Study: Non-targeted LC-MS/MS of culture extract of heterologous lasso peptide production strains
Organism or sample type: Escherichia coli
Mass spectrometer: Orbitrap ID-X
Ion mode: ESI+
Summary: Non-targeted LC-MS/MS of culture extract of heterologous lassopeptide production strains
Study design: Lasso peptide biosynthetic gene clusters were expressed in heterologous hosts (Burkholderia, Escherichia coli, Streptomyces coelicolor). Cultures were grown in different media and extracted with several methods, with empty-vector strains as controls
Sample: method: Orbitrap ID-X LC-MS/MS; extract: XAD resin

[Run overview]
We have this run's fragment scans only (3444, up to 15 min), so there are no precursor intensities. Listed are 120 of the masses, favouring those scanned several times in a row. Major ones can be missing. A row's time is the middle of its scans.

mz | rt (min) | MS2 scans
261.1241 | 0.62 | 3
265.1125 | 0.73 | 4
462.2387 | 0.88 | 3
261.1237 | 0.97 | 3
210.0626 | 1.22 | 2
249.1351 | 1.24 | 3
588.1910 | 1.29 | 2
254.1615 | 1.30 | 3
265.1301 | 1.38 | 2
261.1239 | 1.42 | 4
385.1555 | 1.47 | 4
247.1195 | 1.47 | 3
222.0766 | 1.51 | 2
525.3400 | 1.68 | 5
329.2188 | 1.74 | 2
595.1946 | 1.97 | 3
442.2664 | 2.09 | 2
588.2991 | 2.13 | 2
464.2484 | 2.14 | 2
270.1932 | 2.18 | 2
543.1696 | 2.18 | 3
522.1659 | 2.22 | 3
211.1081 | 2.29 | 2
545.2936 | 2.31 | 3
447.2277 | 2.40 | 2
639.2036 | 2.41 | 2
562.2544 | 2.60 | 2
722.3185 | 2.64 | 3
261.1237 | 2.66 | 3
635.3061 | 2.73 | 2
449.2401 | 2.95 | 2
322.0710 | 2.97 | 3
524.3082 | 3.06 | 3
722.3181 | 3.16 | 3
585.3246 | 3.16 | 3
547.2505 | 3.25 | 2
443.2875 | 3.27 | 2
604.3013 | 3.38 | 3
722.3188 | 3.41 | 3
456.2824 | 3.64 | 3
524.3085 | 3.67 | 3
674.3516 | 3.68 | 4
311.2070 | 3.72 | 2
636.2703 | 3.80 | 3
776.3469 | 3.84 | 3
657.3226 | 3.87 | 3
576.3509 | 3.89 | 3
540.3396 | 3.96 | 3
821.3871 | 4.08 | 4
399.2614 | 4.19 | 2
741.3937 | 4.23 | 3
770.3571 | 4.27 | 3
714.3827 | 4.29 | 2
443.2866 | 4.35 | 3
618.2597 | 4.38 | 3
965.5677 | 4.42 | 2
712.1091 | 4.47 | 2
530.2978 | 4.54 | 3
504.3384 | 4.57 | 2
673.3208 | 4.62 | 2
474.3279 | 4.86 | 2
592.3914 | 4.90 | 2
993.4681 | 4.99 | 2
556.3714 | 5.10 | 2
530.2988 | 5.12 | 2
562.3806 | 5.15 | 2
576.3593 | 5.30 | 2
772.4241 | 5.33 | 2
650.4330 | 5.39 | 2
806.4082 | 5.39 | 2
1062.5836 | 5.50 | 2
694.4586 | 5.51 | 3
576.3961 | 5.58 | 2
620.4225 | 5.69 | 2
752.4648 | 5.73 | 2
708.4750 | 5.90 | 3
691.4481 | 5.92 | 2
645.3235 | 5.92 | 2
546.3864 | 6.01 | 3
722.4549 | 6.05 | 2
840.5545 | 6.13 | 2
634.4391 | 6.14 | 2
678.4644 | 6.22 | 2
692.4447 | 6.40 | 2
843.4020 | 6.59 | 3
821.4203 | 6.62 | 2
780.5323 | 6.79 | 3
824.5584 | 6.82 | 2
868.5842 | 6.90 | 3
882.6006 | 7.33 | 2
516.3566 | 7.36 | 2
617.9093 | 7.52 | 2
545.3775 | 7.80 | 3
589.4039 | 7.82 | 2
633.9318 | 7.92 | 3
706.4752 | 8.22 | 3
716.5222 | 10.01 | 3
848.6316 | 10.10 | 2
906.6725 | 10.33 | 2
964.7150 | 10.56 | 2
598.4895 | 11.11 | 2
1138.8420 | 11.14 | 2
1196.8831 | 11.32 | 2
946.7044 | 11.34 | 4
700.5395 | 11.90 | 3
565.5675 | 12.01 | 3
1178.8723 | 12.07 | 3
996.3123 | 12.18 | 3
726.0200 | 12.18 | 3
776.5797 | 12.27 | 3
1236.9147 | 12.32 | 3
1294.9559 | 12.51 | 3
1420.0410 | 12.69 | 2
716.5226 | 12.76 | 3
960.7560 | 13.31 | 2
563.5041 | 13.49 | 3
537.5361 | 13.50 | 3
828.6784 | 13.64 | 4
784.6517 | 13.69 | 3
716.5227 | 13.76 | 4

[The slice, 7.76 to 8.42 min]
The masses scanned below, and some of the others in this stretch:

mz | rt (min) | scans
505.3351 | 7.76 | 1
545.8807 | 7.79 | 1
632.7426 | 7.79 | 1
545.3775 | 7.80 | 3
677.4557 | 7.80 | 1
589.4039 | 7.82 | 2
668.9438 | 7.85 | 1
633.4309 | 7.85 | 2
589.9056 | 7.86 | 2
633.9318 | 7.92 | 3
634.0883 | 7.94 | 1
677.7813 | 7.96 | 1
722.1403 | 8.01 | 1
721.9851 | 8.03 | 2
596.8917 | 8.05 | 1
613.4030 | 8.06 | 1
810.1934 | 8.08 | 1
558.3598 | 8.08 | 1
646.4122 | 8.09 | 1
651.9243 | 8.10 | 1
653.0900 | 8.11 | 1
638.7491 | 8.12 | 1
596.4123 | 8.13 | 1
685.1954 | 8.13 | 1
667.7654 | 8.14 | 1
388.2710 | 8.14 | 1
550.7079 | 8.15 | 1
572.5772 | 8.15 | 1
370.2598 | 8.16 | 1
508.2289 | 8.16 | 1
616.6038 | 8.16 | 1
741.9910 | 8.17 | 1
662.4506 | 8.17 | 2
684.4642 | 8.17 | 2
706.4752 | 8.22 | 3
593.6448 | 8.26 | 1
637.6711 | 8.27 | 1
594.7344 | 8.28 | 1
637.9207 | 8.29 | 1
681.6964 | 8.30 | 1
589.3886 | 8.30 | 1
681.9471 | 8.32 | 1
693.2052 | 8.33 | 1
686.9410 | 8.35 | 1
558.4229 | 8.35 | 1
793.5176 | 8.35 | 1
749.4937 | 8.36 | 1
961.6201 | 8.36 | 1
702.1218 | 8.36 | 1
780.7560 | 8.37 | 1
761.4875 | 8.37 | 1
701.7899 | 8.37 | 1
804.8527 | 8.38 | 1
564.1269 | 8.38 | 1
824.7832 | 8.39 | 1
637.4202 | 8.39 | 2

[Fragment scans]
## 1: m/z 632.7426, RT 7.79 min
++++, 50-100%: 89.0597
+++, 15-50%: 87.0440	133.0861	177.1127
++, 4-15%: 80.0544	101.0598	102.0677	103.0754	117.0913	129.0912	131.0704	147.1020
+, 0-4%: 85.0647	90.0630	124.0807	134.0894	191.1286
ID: Fragments with one fitting formula: 101.0598 C5H9O2+, 89.0597 C4H9O2+, 87.0440 C4H7O2+.

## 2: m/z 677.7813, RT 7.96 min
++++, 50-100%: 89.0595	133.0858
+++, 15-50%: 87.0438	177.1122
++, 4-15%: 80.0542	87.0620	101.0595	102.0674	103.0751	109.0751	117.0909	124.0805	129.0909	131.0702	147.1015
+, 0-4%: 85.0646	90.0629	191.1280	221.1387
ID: Fragments with one fitting formula: 147.1015 C7H15O3+, 89.0595 C4H9O2+, 87.0438 C4H7O2+.

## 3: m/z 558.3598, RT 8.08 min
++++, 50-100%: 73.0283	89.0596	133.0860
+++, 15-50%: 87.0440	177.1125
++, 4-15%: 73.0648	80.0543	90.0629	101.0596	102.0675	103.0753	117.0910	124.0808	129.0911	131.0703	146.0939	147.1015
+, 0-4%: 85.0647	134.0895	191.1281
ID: Fragments with one fitting formula: 101.0596 C5H9O2+, 89.0596 C4H9O2+, 87.0440 C4H7O2+, 73.0648 C4H9O+, 73.0283 C3H5O2+.

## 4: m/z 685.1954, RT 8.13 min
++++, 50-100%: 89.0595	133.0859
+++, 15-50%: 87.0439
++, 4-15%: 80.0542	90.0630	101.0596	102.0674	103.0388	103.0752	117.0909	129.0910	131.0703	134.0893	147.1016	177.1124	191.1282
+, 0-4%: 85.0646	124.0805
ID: Tentative formulas, best first: C28H38NaO18+, score 0.32; C30H37O18+, score 0.31; C25H37N2O20+, score 0.27. Fragments with one fitting formula: 147.1016 C7H15O3+, 129.0910 C7H13O2+, 103.0388 C4H7O3+, 89.0595 C4H9O2+, 87.0439 C4H7O2+.

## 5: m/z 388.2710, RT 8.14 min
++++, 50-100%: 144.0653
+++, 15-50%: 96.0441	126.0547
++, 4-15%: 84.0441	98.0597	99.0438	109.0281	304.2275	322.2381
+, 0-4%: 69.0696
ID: Composition C20H38NO6+; not identified further.
Peak formulas, by exact mass:
322.2381 C19H32NO3+
304.2275 C19H30NO2+
144.0653 C6H10NO3+
126.0547 C6H8NO2+
109.0281 C6H5O2+
99.0438 C5H7O2+
98.0597 C5H8NO+
96.0441 C5H6NO+
84.0441 C4H6NO+

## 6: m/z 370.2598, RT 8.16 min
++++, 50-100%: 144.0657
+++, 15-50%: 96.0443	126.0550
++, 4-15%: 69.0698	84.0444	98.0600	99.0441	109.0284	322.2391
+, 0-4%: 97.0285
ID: Composition C20H36NO5+; not identified further.
Peak formulas, by exact mass:
322.2391 C19H32NO3+ (loss of CH4O2)
144.0657 C6H10NO3+
126.0550 C6H8NO2+
109.0284 C6H5O2+
99.0441 C5H7O2+
98.0600 C5H8NO+
96.0443 C5H6NO+
84.0444 C4H6NO+
69.0698 C5H9+

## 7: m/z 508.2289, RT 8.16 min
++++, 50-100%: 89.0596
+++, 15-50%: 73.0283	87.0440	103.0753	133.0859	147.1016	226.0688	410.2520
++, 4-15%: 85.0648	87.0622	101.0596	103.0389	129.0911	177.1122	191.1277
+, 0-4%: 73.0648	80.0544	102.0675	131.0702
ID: Tentative formulas, best first: C20H40NNaO10P+, score 0.11. Mass differences fit H3PO4 to 410.2520. Fragments with one fitting formula: 147.1016 C7H15O3+, 129.0911 C7H13O2+, 103.0753 C5H11O2+, 103.0389 C4H7O3+, 101.0596 C5H9O2+, 89.0596 C4H9O2+, 87.0440 C4H7O2+, 85.0648 C5H9O+, 73.0283 C3H5O2+.

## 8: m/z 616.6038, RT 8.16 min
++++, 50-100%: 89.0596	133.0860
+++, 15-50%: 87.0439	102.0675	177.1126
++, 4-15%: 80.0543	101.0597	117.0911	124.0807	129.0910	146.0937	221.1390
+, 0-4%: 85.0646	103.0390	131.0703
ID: Fragments with one fitting formula: 129.0910 C7H13O2+, 101.0597 C5H9O2+, 89.0596 C4H9O2+, 87.0439 C4H7O2+.

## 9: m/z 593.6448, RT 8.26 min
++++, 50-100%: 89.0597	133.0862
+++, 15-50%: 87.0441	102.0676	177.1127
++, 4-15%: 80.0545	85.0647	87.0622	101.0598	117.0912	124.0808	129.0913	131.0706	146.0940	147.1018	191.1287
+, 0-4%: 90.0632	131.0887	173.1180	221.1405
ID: Fragments with one fitting formula: 129.0913 C7H13O2+, 117.0912 C6H13O2+, 101.0598 C5H9O2+, 89.0597 C4H9O2+, 87.0441 C4H7O2+, 85.0647 C5H9O+.

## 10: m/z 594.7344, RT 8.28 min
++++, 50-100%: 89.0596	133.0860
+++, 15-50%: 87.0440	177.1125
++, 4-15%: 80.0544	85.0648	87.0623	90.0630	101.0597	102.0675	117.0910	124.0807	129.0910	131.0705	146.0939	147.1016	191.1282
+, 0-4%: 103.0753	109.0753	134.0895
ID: Fragments with one fitting formula: 147.1016 C7H15O3+, 129.0910 C7H13O2+, 117.0910 C6H13O2+, 101.0597 C5H9O2+, 89.0596 C4H9O2+, 87.0440 C4H7O2+, 85.0648 C5H9O+.

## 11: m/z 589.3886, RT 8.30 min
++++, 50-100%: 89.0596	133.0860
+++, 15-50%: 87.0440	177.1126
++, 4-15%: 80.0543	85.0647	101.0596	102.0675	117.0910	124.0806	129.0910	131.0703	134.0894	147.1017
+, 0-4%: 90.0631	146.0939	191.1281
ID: Fragments with one fitting formula: 131.0703 C6H11O3+, 101.0596 C5H9O2+, 89.0596 C4H9O2+, 87.0440 C4H7O2+.

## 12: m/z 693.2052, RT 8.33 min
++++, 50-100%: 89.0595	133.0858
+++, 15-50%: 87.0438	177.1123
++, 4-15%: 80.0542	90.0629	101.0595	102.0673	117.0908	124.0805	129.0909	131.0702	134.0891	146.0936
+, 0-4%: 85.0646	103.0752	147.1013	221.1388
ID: Tentative formulas, best first: C32H37O17+, score 0.88. Top candidate: [M+H]+ of C32H36O17. If C32H37O17+: assigned product ions: 177.1123 C8H17O4+, 131.0702 C6H11O3+, 129.0909 C7H13O2+, 117.0908 C6H13O2+, 101.0595 C5H9O2+, 89.0595 C4H9O2+, 87.0438 C4H7O2+.

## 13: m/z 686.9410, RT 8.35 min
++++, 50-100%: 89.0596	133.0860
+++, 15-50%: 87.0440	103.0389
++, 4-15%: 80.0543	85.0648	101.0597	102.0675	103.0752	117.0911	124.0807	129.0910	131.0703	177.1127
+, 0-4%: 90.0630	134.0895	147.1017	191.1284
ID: Fragments with one fitting formula: 129.0910 C7H13O2+, 103.0389 C4H7O3+, 101.0597 C5H9O2+, 89.0596 C4H9O2+, 87.0440 C4H7O2+.

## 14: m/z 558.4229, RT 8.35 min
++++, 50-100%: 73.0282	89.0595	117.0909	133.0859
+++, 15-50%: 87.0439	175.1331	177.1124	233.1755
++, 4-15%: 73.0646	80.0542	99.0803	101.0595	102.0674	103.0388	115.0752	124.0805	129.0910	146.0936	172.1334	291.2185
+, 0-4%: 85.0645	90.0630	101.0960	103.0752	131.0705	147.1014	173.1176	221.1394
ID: C27H60NO10+; most likely C27H56O10 as [M+NH4]+. No structure assigned.
Peak formulas, by exact mass:
233.1755 C12H25O4+
177.1124 C8H17O4+
175.1331 C9H19O3+
172.1334 C9H18NO2+
129.0910 C7H13O2+
117.0909 C6H13O2+
115.0752 C6H11O2+
103.0388 C4H7O3+
101.0595 C5H9O2+
99.0803 C6H11O+
89.0595 C4H9O2+
87.0439 C4H7O2+
73.0646 C4H9O+
73.0282 C3H5O2+

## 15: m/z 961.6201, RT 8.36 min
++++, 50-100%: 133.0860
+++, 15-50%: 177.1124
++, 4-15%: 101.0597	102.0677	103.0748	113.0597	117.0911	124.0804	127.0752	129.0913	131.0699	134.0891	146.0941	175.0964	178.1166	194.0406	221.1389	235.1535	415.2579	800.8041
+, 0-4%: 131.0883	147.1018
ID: Fragments with one fitting formula: 129.0913 C7H13O2+, 117.0911 C6H13O2+, 113.0597 C6H9O2+, 101.0597 C5H9O2+.

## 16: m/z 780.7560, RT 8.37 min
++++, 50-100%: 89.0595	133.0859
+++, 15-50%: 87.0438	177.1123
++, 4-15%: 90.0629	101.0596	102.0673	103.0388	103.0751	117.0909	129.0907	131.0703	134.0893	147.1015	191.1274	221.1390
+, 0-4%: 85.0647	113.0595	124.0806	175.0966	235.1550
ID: Fragments with one fitting formula: 147.1015 C7H15O3+, 131.0703 C6H11O3+, 103.0388 C4H7O3+, 89.0595 C4H9O2+, 87.0438 C4H7O2+.

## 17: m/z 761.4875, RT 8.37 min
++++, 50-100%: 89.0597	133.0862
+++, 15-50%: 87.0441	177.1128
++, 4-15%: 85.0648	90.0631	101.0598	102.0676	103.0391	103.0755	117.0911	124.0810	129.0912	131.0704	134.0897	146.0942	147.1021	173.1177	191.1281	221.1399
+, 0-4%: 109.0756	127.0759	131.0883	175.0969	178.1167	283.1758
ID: Tentative composition C36H73O16+.
Peak formulas, by exact mass:
191.1281 C9H19O4+
177.1128 C8H17O4+
173.1177 C9H17O3+
147.1021 C7H15O3+
131.0704 C6H11O3+
129.0912 C7H13O2+
117.0911 C6H13O2+
103.0755 C5H11O2+
103.0391 C4H7O3+
101.0598 C5H9O2+
89.0597 C4H9O2+
87.0441 C4H7O2+
85.0648 C5H9O+

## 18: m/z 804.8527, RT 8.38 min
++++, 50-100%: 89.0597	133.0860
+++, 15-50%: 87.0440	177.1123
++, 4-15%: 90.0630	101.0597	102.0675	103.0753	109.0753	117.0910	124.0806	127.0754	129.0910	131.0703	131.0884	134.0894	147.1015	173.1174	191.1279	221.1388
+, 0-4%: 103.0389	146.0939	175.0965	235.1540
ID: Fragments with one fitting formula: 173.1174 C9H17O3+, 147.1015 C7H15O3+, 131.0703 C6H11O3+, 129.0910 C7H13O2+, 117.0910 C6H13O2+, 109.0753 C6H9N2+, 101.0597 C5H9O2+, 89.0597 C4H9O2+, 87.0440 C4H7O2+.

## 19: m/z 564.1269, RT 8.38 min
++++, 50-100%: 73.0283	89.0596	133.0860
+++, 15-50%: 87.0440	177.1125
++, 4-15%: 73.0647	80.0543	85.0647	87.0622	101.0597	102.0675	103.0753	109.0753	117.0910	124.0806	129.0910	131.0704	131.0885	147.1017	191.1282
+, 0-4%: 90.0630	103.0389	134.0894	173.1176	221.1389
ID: Fragments with one fitting formula: 129.0910 C7H13O2+, 109.0753 C6H9N2+, 101.0597 C5H9O2+, 89.0596 C4H9O2+, 87.0440 C4H7O2+, 85.0647 C5H9O+, 73.0283 C3H5O2+.

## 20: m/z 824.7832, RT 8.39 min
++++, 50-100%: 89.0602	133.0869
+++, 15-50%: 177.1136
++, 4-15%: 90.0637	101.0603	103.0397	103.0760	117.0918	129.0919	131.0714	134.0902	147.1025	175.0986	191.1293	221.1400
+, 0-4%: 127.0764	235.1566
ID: Fragments with one fitting formula: 103.0760 C5H11O2+, 103.0397 C4H7O3+, 101.0603 C5H9O2+, 89.0602 C4H9O2+.

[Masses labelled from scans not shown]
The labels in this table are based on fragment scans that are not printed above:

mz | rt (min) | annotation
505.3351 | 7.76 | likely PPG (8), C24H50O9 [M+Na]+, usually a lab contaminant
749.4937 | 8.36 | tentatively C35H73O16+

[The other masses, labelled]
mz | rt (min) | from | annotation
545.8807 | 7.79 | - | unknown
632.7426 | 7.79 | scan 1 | unknown
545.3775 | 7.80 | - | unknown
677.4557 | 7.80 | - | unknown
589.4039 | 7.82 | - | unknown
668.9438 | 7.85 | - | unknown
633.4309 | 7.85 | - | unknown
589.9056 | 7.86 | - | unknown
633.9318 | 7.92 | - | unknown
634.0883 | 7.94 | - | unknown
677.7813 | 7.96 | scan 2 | unknown
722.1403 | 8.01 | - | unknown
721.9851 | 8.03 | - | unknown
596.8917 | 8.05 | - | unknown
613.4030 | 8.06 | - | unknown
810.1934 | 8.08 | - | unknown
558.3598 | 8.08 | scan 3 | unknown
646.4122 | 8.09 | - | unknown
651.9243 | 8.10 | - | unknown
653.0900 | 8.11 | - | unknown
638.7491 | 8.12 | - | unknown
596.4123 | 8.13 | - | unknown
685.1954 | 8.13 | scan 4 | unknown
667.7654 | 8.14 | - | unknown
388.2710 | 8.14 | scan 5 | C20H38NO6+
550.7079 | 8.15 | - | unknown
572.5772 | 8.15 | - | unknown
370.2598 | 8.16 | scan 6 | C20H36NO5+
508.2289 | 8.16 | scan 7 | unknown
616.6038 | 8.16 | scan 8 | unknown
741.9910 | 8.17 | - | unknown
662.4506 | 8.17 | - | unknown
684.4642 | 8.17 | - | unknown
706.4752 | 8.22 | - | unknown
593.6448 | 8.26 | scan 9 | unknown
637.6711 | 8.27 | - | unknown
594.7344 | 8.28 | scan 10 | unknown
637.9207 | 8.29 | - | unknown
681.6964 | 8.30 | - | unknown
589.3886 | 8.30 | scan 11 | unknown
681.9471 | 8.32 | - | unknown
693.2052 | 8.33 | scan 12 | unknown
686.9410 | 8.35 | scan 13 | unknown
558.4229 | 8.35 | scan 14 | probably C27H56O10 [M+NH4]+
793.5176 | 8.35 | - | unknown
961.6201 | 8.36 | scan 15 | unknown
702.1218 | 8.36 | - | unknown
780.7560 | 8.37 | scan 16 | unknown
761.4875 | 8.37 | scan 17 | tentatively C36H73O16+
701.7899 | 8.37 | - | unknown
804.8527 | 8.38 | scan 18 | unknown
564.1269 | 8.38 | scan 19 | unknown
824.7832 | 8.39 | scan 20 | unknown
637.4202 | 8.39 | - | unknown